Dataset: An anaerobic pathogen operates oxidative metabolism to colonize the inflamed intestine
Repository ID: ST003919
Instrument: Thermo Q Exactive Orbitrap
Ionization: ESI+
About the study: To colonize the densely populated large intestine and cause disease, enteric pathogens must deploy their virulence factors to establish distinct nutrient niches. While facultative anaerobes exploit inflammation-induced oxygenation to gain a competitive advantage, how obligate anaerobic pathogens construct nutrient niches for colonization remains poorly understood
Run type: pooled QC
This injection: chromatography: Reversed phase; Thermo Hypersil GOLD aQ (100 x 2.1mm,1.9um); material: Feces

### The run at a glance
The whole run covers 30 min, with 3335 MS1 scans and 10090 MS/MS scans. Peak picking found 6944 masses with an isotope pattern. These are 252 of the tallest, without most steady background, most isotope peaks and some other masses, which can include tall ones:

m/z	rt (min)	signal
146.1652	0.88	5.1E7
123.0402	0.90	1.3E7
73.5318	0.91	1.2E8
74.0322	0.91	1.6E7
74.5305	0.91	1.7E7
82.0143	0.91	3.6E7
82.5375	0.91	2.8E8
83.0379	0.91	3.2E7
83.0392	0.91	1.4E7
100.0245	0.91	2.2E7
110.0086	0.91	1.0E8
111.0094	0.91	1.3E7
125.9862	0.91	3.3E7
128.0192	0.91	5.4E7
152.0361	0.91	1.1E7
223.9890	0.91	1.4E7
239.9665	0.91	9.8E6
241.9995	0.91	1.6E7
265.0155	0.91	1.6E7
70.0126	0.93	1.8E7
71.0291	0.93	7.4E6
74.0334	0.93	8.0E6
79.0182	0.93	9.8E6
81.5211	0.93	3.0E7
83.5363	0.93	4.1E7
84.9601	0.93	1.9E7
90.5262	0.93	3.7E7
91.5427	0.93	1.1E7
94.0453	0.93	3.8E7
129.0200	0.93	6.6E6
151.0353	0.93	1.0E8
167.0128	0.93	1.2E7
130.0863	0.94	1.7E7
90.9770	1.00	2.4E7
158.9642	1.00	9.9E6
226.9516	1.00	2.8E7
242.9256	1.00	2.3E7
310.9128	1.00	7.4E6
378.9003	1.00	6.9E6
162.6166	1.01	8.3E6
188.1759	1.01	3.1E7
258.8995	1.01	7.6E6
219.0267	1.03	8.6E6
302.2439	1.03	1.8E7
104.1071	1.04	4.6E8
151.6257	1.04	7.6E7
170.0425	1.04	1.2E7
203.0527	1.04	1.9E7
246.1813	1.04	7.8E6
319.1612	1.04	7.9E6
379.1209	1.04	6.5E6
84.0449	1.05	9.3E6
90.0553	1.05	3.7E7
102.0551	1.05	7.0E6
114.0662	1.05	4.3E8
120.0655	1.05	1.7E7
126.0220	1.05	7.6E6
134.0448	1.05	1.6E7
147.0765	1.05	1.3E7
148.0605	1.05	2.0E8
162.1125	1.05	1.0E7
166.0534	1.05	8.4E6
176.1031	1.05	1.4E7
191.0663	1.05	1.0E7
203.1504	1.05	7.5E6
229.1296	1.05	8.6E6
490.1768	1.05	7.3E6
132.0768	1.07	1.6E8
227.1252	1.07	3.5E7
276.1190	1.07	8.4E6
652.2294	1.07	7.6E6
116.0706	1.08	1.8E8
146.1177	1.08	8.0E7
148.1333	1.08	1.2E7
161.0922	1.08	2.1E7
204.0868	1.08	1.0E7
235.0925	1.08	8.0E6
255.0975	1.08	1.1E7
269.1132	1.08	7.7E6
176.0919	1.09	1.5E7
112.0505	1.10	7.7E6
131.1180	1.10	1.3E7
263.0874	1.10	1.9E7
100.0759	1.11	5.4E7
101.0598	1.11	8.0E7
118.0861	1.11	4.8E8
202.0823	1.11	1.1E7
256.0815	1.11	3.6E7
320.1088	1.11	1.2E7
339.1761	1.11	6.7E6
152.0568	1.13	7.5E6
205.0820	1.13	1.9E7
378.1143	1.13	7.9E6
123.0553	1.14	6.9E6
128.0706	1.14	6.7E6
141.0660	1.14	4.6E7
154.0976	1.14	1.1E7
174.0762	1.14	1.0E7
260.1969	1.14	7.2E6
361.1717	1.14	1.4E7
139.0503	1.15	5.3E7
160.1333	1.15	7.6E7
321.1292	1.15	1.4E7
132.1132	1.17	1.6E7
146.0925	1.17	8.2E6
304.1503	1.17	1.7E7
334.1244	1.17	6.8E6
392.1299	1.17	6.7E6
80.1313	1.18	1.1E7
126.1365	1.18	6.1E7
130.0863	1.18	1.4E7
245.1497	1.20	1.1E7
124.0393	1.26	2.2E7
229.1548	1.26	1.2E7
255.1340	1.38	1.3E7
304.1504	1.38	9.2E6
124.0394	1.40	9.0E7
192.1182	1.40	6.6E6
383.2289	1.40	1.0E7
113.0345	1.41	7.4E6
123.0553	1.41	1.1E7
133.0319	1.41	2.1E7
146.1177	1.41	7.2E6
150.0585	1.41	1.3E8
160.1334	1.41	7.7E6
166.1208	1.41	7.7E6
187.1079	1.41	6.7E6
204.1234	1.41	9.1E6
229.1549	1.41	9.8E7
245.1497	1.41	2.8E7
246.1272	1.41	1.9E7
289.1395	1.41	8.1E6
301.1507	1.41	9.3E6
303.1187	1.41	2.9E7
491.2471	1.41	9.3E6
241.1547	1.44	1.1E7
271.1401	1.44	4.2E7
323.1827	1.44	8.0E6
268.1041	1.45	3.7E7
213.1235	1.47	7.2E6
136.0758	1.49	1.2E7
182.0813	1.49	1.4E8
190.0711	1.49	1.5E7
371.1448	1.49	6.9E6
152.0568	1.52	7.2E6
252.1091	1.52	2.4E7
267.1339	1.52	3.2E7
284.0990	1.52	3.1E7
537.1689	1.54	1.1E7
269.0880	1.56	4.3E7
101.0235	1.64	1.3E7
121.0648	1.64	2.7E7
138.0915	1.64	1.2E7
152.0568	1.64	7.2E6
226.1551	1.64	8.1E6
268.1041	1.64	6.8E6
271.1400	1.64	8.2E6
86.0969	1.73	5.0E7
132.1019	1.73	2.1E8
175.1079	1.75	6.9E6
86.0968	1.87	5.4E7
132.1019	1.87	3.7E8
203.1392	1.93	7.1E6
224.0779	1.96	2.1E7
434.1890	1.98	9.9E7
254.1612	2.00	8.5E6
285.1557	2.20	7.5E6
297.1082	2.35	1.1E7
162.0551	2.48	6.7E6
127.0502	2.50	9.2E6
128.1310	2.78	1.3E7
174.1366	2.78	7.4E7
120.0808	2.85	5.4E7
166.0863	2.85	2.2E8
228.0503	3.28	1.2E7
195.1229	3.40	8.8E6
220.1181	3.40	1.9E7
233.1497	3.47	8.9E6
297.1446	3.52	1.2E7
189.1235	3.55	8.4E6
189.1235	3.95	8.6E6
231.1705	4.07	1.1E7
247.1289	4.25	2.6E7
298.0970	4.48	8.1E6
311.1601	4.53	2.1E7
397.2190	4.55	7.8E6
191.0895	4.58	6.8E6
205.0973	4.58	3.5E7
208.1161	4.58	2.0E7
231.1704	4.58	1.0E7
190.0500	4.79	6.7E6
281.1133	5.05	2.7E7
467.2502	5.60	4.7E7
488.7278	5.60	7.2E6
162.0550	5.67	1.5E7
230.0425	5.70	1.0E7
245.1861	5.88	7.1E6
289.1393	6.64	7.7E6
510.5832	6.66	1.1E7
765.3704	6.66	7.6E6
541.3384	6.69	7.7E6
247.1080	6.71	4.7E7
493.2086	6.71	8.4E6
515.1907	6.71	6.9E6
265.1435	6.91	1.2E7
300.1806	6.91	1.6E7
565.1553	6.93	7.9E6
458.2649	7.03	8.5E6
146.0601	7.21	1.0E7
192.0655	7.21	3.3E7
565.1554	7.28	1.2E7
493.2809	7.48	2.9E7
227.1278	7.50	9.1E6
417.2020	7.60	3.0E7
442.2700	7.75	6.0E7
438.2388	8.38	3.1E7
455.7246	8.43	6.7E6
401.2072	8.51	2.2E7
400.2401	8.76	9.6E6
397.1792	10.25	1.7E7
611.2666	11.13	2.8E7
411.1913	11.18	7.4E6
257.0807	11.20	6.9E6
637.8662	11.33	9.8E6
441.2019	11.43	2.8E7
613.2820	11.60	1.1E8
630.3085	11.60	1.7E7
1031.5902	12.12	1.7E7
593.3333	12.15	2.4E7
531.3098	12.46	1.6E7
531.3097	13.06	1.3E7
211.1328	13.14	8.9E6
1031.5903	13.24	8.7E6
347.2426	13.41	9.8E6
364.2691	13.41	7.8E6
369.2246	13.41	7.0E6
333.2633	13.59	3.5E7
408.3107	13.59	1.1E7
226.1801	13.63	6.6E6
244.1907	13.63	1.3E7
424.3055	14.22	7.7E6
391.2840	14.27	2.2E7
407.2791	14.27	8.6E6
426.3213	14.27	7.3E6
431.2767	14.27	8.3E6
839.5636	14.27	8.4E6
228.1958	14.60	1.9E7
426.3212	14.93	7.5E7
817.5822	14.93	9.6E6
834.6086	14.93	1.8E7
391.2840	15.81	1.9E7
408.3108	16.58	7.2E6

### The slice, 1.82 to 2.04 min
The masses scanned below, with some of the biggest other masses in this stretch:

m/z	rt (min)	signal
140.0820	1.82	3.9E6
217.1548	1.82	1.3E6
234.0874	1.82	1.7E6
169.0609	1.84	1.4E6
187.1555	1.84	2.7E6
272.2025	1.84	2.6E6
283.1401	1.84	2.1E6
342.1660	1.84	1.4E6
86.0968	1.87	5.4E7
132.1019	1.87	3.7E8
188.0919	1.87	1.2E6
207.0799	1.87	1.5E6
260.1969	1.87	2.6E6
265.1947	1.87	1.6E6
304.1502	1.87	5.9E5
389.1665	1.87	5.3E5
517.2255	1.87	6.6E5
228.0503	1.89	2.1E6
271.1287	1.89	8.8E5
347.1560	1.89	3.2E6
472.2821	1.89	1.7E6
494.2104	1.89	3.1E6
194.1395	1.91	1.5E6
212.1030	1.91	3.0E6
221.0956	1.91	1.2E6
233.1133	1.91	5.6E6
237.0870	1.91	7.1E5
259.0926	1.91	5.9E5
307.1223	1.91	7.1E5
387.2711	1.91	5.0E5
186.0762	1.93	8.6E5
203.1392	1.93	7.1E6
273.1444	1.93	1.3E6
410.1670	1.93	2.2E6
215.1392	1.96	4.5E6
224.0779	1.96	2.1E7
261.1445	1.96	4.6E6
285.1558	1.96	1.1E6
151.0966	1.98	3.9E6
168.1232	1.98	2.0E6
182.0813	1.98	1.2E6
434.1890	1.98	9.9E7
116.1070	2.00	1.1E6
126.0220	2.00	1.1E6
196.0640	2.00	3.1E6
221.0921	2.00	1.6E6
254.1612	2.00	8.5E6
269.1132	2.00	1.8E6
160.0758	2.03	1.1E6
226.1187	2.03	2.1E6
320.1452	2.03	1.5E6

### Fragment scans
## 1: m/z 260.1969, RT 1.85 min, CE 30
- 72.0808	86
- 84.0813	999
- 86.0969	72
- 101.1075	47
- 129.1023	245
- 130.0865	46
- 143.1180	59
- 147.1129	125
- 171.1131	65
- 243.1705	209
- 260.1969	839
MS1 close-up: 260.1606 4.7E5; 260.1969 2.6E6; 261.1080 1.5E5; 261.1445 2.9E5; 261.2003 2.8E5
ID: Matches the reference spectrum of H-Lys-Leu-OH. Formula C12H25N3O3, ion [M+H]+, structure CC(C)CC(NC(=O)C(N)CCCCN)C(=O)O. Ambiguous: Lysyl-Isoleucine (CCC(C)C(NC(=O)C(N)CCCCN)C(=O)O) fits too.
Fragment ions:
  84.0813: C5H10N+ loss of C7H16N2O3
  86.0969: C5H12N+ loss of C7H14N2O3
  101.1075: C5H13N2+ loss of C7H13NO3
  129.1023: C6H13N2O+ loss of C6H13NO2
  130.0865: C6H12NO2+ loss of C6H14N2O
  147.1129: C6H15N2O2+ loss of C6H11NO
  243.1705: C12H23N2O3+ loss of NH3
  260.1969: C12H26N3O3+ (precursor)

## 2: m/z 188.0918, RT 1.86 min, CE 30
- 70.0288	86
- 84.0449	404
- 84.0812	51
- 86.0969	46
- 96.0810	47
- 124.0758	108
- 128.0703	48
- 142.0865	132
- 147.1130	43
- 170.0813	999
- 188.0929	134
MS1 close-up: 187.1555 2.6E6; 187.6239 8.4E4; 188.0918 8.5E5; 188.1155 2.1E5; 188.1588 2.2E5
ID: Ion C8H14NO4+, likely [M+H]+ of C8H13NO4; structure open. (p = 0.90).
Fragment ions:
  70.0288: C3H4NO+ loss of C5H10O3
  84.0449: C4H6NO+ loss of C4H8O3
  84.0812: C5H10N+ loss of C3H4O4
  86.0969: C5H12N+ loss of C3H2O4
  96.0810: C6H10N+ loss of C2H4O4
  124.0758: C7H10NO+ loss of CH2O2 + H2O
  128.0703: C6H10NO2+ loss of C2H4O2
  142.0865: C7H12NO2+ loss of CH2O2
  170.0813: C8H12NO3+ loss of H2O
  188.0929: C8H14NO4+ (precursor)
Structure candidates for C8H13NO4 [M+H]+, most likely first:
  4-amino-5-oxo-5-prop-2-enoxypentanoic acid, C=CCOC(=O)C(N)CCC(=O)O: 0.10
  2-(prop-2-enylamino)pentanedioic acid, C=CCNC(CCC(=O)O)C(=O)O: 0.05
  something else: 0.85

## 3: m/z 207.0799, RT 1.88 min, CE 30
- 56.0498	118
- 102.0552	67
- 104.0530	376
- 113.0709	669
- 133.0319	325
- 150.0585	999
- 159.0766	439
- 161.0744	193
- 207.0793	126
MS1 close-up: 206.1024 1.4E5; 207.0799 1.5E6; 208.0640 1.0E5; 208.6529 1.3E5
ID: Neutral formula C7H14N2O3S ([M+H]+); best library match Glycyl-dl-methionine, SMILES CSCCC(NC(=O)CN)C(=O)O.
Fragment ions:
  56.0498: C3H6N+ loss of C4H9NO3S
  102.0552: C4H8NO2+ loss of C3H7NOS
  104.0530: C4H10NS+ loss of C3H5NO3
  113.0709: C5H9N2O+ loss of C2H6O2S
  133.0319: C5H9O2S+ (*C(CCSC)C(=O)O)
  150.0585: C5H12NO2S+ (*NC(CCSC)C(=O)O)
  159.0766: C6H11N2O3+ loss of CH4S
  161.0744: C6H13N2OS+ loss of CH2O2
  207.0793: C7H15N2O3S+ (precursor)

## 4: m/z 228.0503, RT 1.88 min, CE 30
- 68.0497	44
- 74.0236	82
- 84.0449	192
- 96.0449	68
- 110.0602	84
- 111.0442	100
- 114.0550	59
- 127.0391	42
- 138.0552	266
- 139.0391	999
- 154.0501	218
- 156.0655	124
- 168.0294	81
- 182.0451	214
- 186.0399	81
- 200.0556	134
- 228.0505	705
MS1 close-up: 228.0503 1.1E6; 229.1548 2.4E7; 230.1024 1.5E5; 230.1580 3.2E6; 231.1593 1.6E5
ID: The ion is C9H10NO6+. (p = 0.99). Class: Carboxylic acids and derivatives.
Fragment ions:
  68.0497: C4H6N+ loss of C5H4O6
  74.0236: C2H4NO2+ loss of C7H6O4
  84.0449: C4H6NO+ loss of C5H4O5
  96.0449: C5H6NO+ loss of C4H4O5
  110.0602: C6H8NO+ loss of C3H2O5
  111.0442: C6H7O2+ loss of C3H3NO4
  114.0550: C5H8NO2+ loss of C4H2O4
  127.0391: C6H7O3+ loss of C3H3NO3
  138.0552: C7H8NO2+ loss of C2H2O4
  139.0391: C7H7O3+ loss of C2H3NO3
  154.0501: C7H8NO3+ loss of C2H2O3
  156.0655: C7H10NO3+ loss of C2O3
  168.0294: C7H6NO4+ loss of C2H4O2
  182.0451: C8H8NO4+ loss of CH2O2
  186.0399: C7H8NO5+ loss of C2H2O
  200.0556: C8H10NO5+ loss of CO
  228.0505: C9H10NO6+ (precursor)

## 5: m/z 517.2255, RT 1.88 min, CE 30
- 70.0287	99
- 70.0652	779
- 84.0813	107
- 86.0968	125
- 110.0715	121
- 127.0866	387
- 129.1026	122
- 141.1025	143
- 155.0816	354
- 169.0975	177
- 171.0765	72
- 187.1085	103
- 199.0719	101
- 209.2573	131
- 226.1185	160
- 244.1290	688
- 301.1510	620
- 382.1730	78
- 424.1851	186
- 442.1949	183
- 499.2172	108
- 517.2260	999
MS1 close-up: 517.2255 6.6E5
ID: Precursor loses C2H5NO2 to 442.1949. Low-mass fragments fit 171.0765 C7H11N2O3+, 169.0975 C8H13N2O2+, 155.0816 C7H11N2O2+, 141.1025 C7H13N2O+, 129.1026 C6H13N2O+, 127.0866 C6H11N2O+, 110.0715 C5H8N3+, 86.0968 C5H12N+, 84.0813 C5H10N+, 70.0652 C4H8N+, 70.0287 C3H4NO+.

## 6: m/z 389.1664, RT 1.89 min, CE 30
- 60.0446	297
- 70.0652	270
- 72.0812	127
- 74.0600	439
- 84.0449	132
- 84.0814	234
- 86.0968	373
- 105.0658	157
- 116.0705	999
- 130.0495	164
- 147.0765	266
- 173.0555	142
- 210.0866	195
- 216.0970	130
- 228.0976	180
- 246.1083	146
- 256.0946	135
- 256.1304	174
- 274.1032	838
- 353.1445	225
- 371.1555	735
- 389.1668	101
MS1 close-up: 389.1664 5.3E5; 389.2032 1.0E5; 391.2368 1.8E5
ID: Ion C15H25N4O8+, likely [M+H]+ of C15H24N4O8; structure open. (p = 1.00).
Fragment ions:
  60.0446: C2H6NO+
  70.0652: C4H8N+
  72.0812: C4H10N+
  74.0600: C3H8NO+
  84.0449: C4H6NO+
  84.0814: C5H10N+
  86.0968: C5H12N+
  105.0658: C3H9N2O2+
  116.0705: C5H10NO2+
  130.0495: C5H8NO3+
  147.0765: C5H11N2O3+
  173.0555: C6H9N2O4+
  210.0866: C9H12N3O3+ loss of C6H13NO5
  228.0976: C9H14N3O4+ loss of C6H11NO4
  246.1083: C9H16N3O5+ loss of C6H9NO3
  256.0946: C12H16O6+•
  256.1304: C13H20O5+•
  274.1032: C10H16N3O6+ loss of C5H9NO2
  371.1555: C15H23N4O7+ loss of H2O
  389.1668: C15H25N4O8+ (precursor)

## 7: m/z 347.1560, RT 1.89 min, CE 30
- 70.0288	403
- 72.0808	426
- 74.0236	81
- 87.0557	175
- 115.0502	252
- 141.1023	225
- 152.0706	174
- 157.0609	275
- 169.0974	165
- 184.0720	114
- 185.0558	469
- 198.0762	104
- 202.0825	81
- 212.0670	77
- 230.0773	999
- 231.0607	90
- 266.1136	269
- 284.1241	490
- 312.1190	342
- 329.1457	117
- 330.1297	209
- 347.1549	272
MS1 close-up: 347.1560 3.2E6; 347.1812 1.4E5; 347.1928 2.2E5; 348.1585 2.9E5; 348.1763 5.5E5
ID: Ion C13H23N4O7+, likely [M+H]+ of C13H22N4O7; structure open. (p = 0.99).
Fragment ions:
  70.0288: C3H4NO+
  72.0808: C4H10N+
  74.0236: C2H4NO2+
  87.0557: C3H7N2O+
  115.0502: C4H7N2O2+
  141.1023: C7H13N2O+
  152.0706: C8H10NO2+ loss of C5H13N3O5
  157.0609: C6H9N2O3+ loss of C7H14N2O4
  169.0974: C8H13N2O2+ loss of C5H10N2O5
  184.0720: C7H10N3O3+ loss of C6H13NO4
  185.0558: C7H9N2O4+ loss of C6H14N2O3
  198.0762: C9H12NO4+ loss of C4H11N3O3
  202.0825: C7H12N3O4+ loss of C6H11NO3
  212.0670: C8H10N3O4+ loss of C5H13NO3
  230.0773: C8H12N3O5+ loss of C5H11NO2
  231.0607: C8H11N2O6+ loss of C5H12N2O
  266.1136: C12H16N3O4+
  284.1241: C12H18N3O5+ loss of CH5NO2
  312.1190: C13H18N3O6+ loss of H2O + NH3
  329.1457: C13H21N4O6+ loss of H2O
  330.1297: C13H20N3O7+ loss of NH3
  347.1549: C13H23N4O7+ (precursor)

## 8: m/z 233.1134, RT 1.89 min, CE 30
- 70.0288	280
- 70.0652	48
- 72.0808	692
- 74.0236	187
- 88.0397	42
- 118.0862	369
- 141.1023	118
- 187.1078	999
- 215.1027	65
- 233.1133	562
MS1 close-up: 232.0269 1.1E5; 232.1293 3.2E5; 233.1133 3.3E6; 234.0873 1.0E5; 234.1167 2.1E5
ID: Ion C9H17N2O5+, likely [M+H]+ of C9H16N2O5; structure open. (p = 0.99).
Fragment ions:
  70.0288: C3H4NO+ loss of C6H13NO4
  70.0652: C4H8N+ loss of C5H9NO5
  72.0808: C4H10N+ loss of C5H7NO5
  74.0236: C2H4NO2+ loss of C7H13NO3
  88.0397: C3H6NO2+ loss of C6H11NO3
  118.0862: C5H12NO2+ loss of C4H5NO3
  141.1023: C7H13N2O+ loss of C2H4O4
  187.1078: C8H15N2O3+ loss of CH2O2
  215.1027: C9H15N2O4+ loss of H2O
  233.1133: C9H17N2O5+ (precursor)
Structure candidates for C9H16N2O5 [M+H]+, most likely first:
  CC(C)C(NC(=O)CC(N)C(=O)O)C(=O)O: 0.46
  Aspartyl-Valine, CC(C)C(NC(=O)C(N)CC(=O)O)C(=O)O: 0.17
  something else: 0.37

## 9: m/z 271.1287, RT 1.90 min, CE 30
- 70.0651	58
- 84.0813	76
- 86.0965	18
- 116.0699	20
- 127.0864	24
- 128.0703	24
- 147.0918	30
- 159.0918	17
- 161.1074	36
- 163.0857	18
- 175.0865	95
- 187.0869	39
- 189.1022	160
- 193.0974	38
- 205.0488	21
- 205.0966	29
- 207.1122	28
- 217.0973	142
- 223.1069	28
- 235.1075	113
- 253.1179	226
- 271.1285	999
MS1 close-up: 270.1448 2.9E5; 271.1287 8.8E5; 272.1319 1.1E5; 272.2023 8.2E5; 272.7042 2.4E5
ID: Ion C12H19N2O5+, likely [M+H]+ of C12H18N2O5; structure open. (p = 0.97).
Fragment ions:
  70.0651: C4H8N+
  84.0813: C5H10N+ loss of C7H9NO5
  86.0965: C5H12N+ loss of C7H7NO5
  116.0699: C5H10NO2+ loss of C7H9NO3
  127.0864: C6H11N2O+ loss of C6H8O4
  128.0703: C6H10NO2+ loss of C6H9NO3
  147.0918: C9H11N2+ loss of C3H8O5
  159.0918: C10H11N2+
  161.1074: C10H13N2+ loss of C2H6O5
  175.0865: C10H11N2O+
  187.0869: C11H11N2O+
  189.1022: C11H13N2O+
  193.0974: C10H13N2O2+ loss of C2H6O3
  205.0966: C11H13N2O2+
  207.1122: C11H15N2O2+ loss of CH2O2 + H2O
  217.0973: C12H13N2O2+ loss of 3 H2O
  235.1075: C12H15N2O3+ loss of 2 H2O
  253.1179: C12H17N2O4+ loss of H2O
  271.1285: C12H19N2O5+ (precursor)
Structure candidates for C12H18N2O5 [M+H]+, most likely first:
  OCC(O)C=Cc1cnc(CC(O)C(O)CO)cn1: 0.27
  something else: 0.73

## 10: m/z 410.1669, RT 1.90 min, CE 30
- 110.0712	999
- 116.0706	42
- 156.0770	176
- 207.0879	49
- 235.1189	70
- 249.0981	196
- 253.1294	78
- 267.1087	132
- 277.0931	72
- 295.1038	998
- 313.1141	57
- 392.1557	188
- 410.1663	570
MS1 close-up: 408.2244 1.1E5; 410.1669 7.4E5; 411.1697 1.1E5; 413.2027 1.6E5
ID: Ion C17H24N5O7+, likely [M+H]+ of C17H23N5O7; structure open. (p = 1.00).
Fragment ions:
  110.0712: C5H8N3+
  116.0706: C5H10NO2+
  156.0770: C6H10N3O2+
  207.0879: C9H11N4O2+
  235.1189: C11H15N4O2+ loss of C6H9NO5
  249.0981: C11H13N4O3+ loss of C6H11NO4
  253.1294: C11H17N4O3+ loss of C6H7NO4
  267.1087: C11H15N4O4+ loss of C6H9NO3
  277.0931: C12H13N4O4+ loss of C5H11NO3
  295.1038: C12H15N4O5+ loss of C5H9NO2
  313.1141: C12H17N4O6+ loss of C5H7NO
  392.1557: C17H22N5O6+ loss of H2O
  410.1663: C17H24N5O7+ (precursor)
Structure candidates for C17H23N5O7 [M+H]+, most likely first:
  CC(=O)NC(CC(=O)O)C(=O)NC(Cc1cnc[nH]1)C(=O)N1CCCC1C(=O)O (in silico): 0.22
  something else: 0.78

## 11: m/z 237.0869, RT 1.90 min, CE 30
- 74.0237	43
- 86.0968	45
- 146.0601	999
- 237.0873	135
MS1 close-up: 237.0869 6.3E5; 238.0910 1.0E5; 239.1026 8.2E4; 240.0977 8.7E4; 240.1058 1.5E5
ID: The ion is C11H13N2O4+. (p = 0.99).
Fragment ions:
  74.0237: C2H4NO2+ loss of C9H9NO2
  146.0601: C9H8NO+ loss of C2H5NO3
  237.0873: C11H13N2O4+ (precursor)
Structure candidates for C11H12N2O4 [M+H]+, most likely first:
  3-(3-hydroxy-2-oxo-2,3-dihydro-1H-indol-3-yl)-alanine, NC(CC1(O)C(=O)Nc2ccccc21)C(=O)O: 0.34
  O=C(O)C(Cc1c[nH]c2ccc(O)cc12)NO: 0.06
  Formylkynurenine, NC(CC(=O)c1ccccc1NC=O)C(=O)O: 0.04
  something else: 0.56

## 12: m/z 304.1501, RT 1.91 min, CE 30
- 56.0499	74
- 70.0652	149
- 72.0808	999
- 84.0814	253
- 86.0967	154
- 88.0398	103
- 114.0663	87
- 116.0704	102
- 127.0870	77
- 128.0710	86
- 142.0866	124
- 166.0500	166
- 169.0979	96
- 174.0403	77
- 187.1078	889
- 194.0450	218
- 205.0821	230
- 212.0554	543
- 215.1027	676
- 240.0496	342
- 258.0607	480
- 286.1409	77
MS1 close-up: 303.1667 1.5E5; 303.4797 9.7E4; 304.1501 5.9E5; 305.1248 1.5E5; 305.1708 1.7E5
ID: Ion C12H22N3O6+, likely [M+H]+ of C12H21N3O6; structure open. (p = 0.97). Class: Polypeptides.
Fragment ions:
  56.0499: C3H6N+
  70.0652: C4H8N+
  72.0808: C4H10N+
  84.0814: C5H10N+
  86.0967: C5H12N+
  88.0398: C3H6NO2+
  114.0663: C4H8N3O+ loss of C8H14O5
  116.0704: C5H10NO2+ loss of C7H12N2O4
  127.0870: C6H11N2O+ loss of C6H11NO5
  128.0710: C6H10NO2+ loss of C6H12N2O4
  142.0866: C7H12NO2+ loss of C5H10N2O4
  166.0500: C8H8NO3+
  169.0979: C8H13N2O2+ loss of C4H9NO4
  174.0403: C6H8NO5+ loss of C6H14N2O
  187.1078: C8H15N2O3+ loss of C4H7NO3
  194.0450: C9H8NO4+
  205.0821: C7H13N2O5+ loss of C5H9NO
  212.0554: C9H10NO5+
  215.1027: C9H15N2O4+ loss of C3H7NO2
  286.1409: C12H20N3O5+ loss of H2O

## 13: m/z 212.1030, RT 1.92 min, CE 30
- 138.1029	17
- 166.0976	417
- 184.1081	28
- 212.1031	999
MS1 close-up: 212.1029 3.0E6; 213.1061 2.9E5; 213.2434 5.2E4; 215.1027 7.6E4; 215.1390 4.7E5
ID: Ion C9H14N3O3+, likely [M+H]+ of C9H13N3O3; structure open. (p = 0.93).
Fragment ions:
  138.1029: C7H12N3+ loss of C2H2O3
  166.0976: C8H12N3O+ loss of CH2O2
  184.1081: C8H14N3O2+ loss of CO
  212.1031: C9H14N3O3+ (precursor)

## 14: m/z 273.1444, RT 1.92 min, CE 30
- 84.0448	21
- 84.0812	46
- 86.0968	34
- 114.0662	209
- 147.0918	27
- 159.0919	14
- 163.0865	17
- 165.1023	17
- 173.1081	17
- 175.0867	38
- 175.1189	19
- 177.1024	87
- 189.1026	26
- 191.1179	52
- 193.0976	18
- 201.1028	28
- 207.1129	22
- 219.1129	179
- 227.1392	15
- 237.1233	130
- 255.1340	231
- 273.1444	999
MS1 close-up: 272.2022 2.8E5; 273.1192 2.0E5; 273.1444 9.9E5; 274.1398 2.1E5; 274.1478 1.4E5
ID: Ion C12H21N2O5+, likely [M+H]+ of C12H20N2O5; structure open. (p = 0.97). Class: Diazines.
Fragment ions:
  84.0448: C4H6NO+ loss of C8H15NO4
  84.0812: C5H10N+ loss of C7H11NO5
  86.0968: C5H12N+ loss of C7H9NO5
  147.0918: C9H11N2+
  159.0919: C10H11N2+
  163.0865: C9H11N2O+
  165.1023: C9H13N2O+ loss of C3H8O4
  173.1081: C11H13N2+
  175.0867: C10H11N2O+
  177.1024: C10H13N2O+
  189.1026: C11H13N2O+
  191.1179: C11H15N2O+
  193.0976: C10H13N2O2+
  201.1028: C12H13N2O+
  207.1129: C11H15N2O2+
  219.1129: C12H15N2O2+ loss of 3 H2O
  227.1392: C11H19N2O3+ loss of CH2O2
  237.1233: C12H17N2O3+ loss of 2 H2O
  255.1340: C12H19N2O4+ loss of H2O
  273.1444: C12H21N2O5+ (precursor)
Structure candidates for C12H20N2O5 [M+H]+, most likely first:
  4-[5-(3,4-dihydroxybutyl)pyrazin-2-yl]butane-1,2,3-triol, OCC(O)CCc1cnc(CC(O)C(O)CO)cn1: 0.22
  1-[6-(4-hydroxybutyl)pyrazin-2-yl]butane-1,2,3,4-tetrol, OCCCCc1cncc(C(O)C(O)C(O)CO)n1: 0.06
  4-[6-(2,3-dihydroxybutyl)pyrazin-2-yl]butane-1,2,3-triol, CC(O)C(O)Cc1cncc(CC(O)C(O)CO)n1: 0.04
  4-[5-(2,3-dihydroxybutyl)pyrazin-2-yl]butane-1,2,3-triol, CC(O)C(O)Cc1cnc(CC(O)C(O)CO)cn1: 0.03
  something else: 0.65

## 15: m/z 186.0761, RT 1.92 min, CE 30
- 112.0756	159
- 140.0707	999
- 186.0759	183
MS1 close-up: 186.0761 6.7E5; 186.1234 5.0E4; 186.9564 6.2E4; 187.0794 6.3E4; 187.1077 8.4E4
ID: Ion C8H12NO4+, likely [M+H]+ of C8H11NO4; structure open. (p = 0.87).
Fragment ions:
  112.0756: C6H10NO+ loss of C2H2O3
  140.0707: C7H10NO2+ loss of CH2O2
  186.0759: C8H12NO4+ (precursor)
Structure candidates for C8H11NO4 [M+H]+, most likely first:
  CC(=O)CN1C(=O)CCC1C(=O)O (in silico): 0.09
  1-(2-oxopropanoyl)pyrrolidine-2-carboxylic acid, CC(=O)C(=O)N1CCCC1C(=O)O: 0.05
  something else: 0.86

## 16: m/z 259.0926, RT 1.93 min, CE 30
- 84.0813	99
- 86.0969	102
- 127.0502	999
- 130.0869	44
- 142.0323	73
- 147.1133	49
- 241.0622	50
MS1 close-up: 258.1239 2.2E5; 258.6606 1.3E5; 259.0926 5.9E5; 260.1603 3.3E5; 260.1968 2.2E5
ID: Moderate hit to 5-Methyluridine, C1(O)C(O)C(CO)OC1n1cc(C)c(O)nc1=O; C10H14N2O6 as [M+H]+. The formula is firmer than the structure.
Fragment ions:
  127.0502: C5H7N2O2+ loss of C5H8O4

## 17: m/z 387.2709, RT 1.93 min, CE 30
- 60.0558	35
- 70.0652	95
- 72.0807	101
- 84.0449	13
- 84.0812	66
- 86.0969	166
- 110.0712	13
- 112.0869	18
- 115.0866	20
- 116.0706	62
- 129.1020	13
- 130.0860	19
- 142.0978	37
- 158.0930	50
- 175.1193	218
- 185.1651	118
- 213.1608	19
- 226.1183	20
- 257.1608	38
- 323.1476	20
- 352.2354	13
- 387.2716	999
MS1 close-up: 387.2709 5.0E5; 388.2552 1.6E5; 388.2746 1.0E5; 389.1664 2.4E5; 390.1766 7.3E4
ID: Tentatively VIR, CCC(C)C(NC(=O)C(N)C(C)C)C(=O)NC(CCCN=C(N)N)C(=O)O or a related isomer (C17H34N6O4, [M+H]+). (p = 0.52). Class: Polypeptides.
Fragment ions:
  70.0652: C4H8N+
  72.0807: C4H10N+
  84.0449: C4H6NO+
  84.0812: C5H10N+
  86.0969: C5H12N+
  110.0712: C5H8N3+
  112.0869: C5H10N3+
  115.0866: C5H11N2O+
  116.0706: C5H10NO2+
  129.1020: C6H13N2O+
  130.0860: C6H12NO2+
  142.0978: C6H12N3O+
  158.0930: C6H12N3O2+
  175.1193: C6H15N4O2+
  185.1651: C10H21N2O+
  213.1608: C11H21N2O2+ loss of C6H14N4O2
  226.1183: C10H16N3O3+ loss of C7H19N3O
  257.1608: C11H21N4O3+ loss of C6H14N2O
  352.2354: C17H30N5O3+ loss of H2O + NH3
  387.2716: C17H35N6O4+ (precursor)
Structure candidates for C17H34N6O4 [M+H]+, most likely first:
  VIR, CCC(C)C(NC(=O)C(N)C(C)C)C(=O)NC(CCCN=C(N)N)C(=O)O: 0.18
  valylleucylarginine, CC(C)CC(NC(=O)C(N)C(C)C)C(=O)NC(CCCN=C(N)N)C(=O)O: 0.10
  something else: 0.72

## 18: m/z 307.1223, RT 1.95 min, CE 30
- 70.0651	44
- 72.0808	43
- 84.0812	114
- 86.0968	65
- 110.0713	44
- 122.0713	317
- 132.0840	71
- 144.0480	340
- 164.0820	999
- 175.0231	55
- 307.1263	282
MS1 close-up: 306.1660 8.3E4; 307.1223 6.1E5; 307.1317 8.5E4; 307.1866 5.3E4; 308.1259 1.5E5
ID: Ion C14H19N4O2S+, likely [M]+ of C14H19N4O2S; structure open. (p = 0.97).
Fragment ions:
  70.0651: C4H8N+
  72.0808: C4H10N+
  84.0812: C5H10N+
  86.0968: C5H12N+
  110.0713: C5H8N3+ loss of C9H11NO2S
  122.0713: C6H8N3+ loss of C8H11NO2S
  132.0840: C6H14NS+ loss of C8H5N3O2
  144.0480: C6H10NOS+ loss of C8H9N3O
  164.0820: C8H10N3O+ loss of C6H9NOS
  307.1263: C14H19N4O2S+ (precursor)
Structure candidates for C14H19N4O2S [M]+, most likely first:
  CC(=O)OCCc1sc[n+](Cc2cnc(C)nc2N)c1C: 0.23
  CC(=O)Nc1nc(C)ncc1C[n+]1csc(CCO)c1C (in silico): 0.13
  CC(=O)Nc1ccc(C[n+]2csc(CCO)c2C)c(N)n1: 0.04
  something else: 0.60

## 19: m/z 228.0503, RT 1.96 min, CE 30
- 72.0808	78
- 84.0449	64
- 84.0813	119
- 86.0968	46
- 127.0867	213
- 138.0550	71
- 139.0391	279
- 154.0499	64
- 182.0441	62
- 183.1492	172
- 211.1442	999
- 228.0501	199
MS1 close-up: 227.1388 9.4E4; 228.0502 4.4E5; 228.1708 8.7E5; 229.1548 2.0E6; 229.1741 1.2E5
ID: The ion is C9H10NO6+. This scan alone may not settle the call. The spectrum may be mixed.

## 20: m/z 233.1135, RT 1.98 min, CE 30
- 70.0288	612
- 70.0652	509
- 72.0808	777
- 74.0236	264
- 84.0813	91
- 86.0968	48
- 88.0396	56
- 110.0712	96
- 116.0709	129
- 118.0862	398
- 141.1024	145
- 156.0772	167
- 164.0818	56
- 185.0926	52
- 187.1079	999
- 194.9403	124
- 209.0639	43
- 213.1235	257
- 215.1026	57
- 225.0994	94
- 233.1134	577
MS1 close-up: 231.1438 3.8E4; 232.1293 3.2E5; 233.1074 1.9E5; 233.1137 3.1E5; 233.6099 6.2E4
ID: Ion C9H17N2O5+, likely [M+H]+ of C9H16N2O5; structure open. (p = 0.95).
Fragment ions:
  70.0288: C3H4NO+ loss of C6H13NO4
  70.0652: C4H8N+ loss of C5H9NO5
  72.0808: C4H10N+ loss of C5H7NO5
  74.0236: C2H4NO2+ loss of C7H13NO3
  84.0813: C5H10N+ loss of C4H7NO5
  86.0968: C5H12N+ loss of C4H5NO5
  88.0396: C3H6NO2+ loss of C6H11NO3
  116.0709: C5H10NO2+ loss of C4H7NO3
  118.0862: C5H12NO2+ loss of C4H5NO3
  141.1024: C7H13N2O+ loss of C2H4O4
  185.0926: C8H13N2O3+ loss of CH4O2
  187.1079: C8H15N2O3+ loss of CH2O2
  215.1026: C9H15N2O4+ loss of H2O
  233.1134: C9H17N2O5+ (precursor)
Structure candidates for C9H16N2O5 [M+H]+, most likely first:
  CC(C)C(NC(=O)CC(N)C(=O)O)C(=O)O: 0.46
  Aspartyl-Valine, CC(C)C(NC(=O)C(N)CC(=O)O)C(=O)O: 0.17
  something else: 0.37

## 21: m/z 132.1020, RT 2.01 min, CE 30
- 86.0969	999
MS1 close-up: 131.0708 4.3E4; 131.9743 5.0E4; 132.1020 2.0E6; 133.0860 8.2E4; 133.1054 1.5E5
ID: Ion C6H14NO2+, likely [M+H]+ of C6H13NO2; structure open. (p = 0.78). Class: Carboxylic acids and derivatives.
Fragment ions:
  86.0969: C5H12N+ loss of CH2O2
Structure candidates for C6H13NO2 [M+H]+, most likely first:
  Leucine, CC(C)CC(N)C(=O)O: 0.30
  Isoleucine, CCC(C)C(N)C(=O)O: 0.05
  something else: 0.65

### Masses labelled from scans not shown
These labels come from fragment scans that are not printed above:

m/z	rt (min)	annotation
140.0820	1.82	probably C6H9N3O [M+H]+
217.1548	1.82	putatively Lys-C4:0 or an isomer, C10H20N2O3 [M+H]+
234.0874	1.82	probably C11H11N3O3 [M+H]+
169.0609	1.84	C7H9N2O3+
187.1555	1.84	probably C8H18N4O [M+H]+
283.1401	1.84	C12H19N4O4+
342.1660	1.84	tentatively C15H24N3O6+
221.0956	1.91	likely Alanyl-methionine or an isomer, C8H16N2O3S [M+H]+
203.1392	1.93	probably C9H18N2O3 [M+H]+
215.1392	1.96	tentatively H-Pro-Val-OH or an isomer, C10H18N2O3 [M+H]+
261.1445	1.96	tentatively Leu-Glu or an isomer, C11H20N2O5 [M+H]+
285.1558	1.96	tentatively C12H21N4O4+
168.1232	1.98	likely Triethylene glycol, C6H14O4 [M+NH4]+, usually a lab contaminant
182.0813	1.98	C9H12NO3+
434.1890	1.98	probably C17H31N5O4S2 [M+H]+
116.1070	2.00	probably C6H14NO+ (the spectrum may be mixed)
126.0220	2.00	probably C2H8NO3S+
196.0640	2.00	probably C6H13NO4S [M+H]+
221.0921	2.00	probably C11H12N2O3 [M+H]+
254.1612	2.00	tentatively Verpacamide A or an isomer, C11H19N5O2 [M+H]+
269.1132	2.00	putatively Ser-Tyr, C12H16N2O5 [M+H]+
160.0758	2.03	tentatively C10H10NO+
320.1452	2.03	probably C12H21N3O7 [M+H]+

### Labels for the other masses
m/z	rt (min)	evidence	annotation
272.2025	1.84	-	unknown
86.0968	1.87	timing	probably an in-source fragment of the molecule that gives 132.1019 (C6H13NO2)
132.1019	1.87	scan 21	probably C6H13NO2 [M+H]+
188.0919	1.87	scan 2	probably C8H13NO4 [M+H]+
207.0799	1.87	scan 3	putatively Glycyl-dl-methionine, C7H14N2O3S [M+H]+
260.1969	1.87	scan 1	putatively H-Lys-Leu-OH or an isomer, C12H25N3O3 [M+H]+
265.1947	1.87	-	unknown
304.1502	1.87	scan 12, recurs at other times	probably C12H21N3O6 [M+H]+ (perhaps background, or a peak's tail)
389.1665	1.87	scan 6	probably C15H24N4O8 [M+H]+
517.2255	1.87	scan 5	unknown
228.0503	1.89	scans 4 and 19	C9H10NO6+
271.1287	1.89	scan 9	probably C12H18N2O5 [M+H]+
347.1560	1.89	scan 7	probably C13H22N4O7 [M+H]+
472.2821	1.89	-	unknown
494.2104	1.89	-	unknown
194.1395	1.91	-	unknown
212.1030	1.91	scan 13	probably C9H13N3O3 [M+H]+
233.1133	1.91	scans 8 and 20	probably C9H16N2O5 [M+H]+
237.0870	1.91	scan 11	C11H13N2O4+
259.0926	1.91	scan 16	tentatively 5-Methyluridine or an isomer, C10H14N2O6 [M+H]+
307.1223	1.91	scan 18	probably C14H19N4O2S [M]+
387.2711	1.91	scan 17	tentatively VIR or an isomer, C17H34N6O4 [M+H]+
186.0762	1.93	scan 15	probably C8H11NO4 [M+H]+
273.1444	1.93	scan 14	probably C12H20N2O5 [M+H]+
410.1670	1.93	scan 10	probably C17H23N5O7 [M+H]+
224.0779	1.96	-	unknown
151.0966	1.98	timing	probably [M+H]+ of the molecule that gives 168.1232 (likely Triethylene glycol), usually a lab contaminant
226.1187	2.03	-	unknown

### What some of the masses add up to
- At 1.87 min, 2 masses probably come from one molecule, C6H13NO2: 132.1019 [M+H]+ and 86.0968 fragment.
- At 1.98 min, 2 masses probably come from one molecule, likely Triethylene glycol (C6H14O4), usually a lab contaminant: 168.1232 [M+NH4]+ and 151.0966 [M+H]+.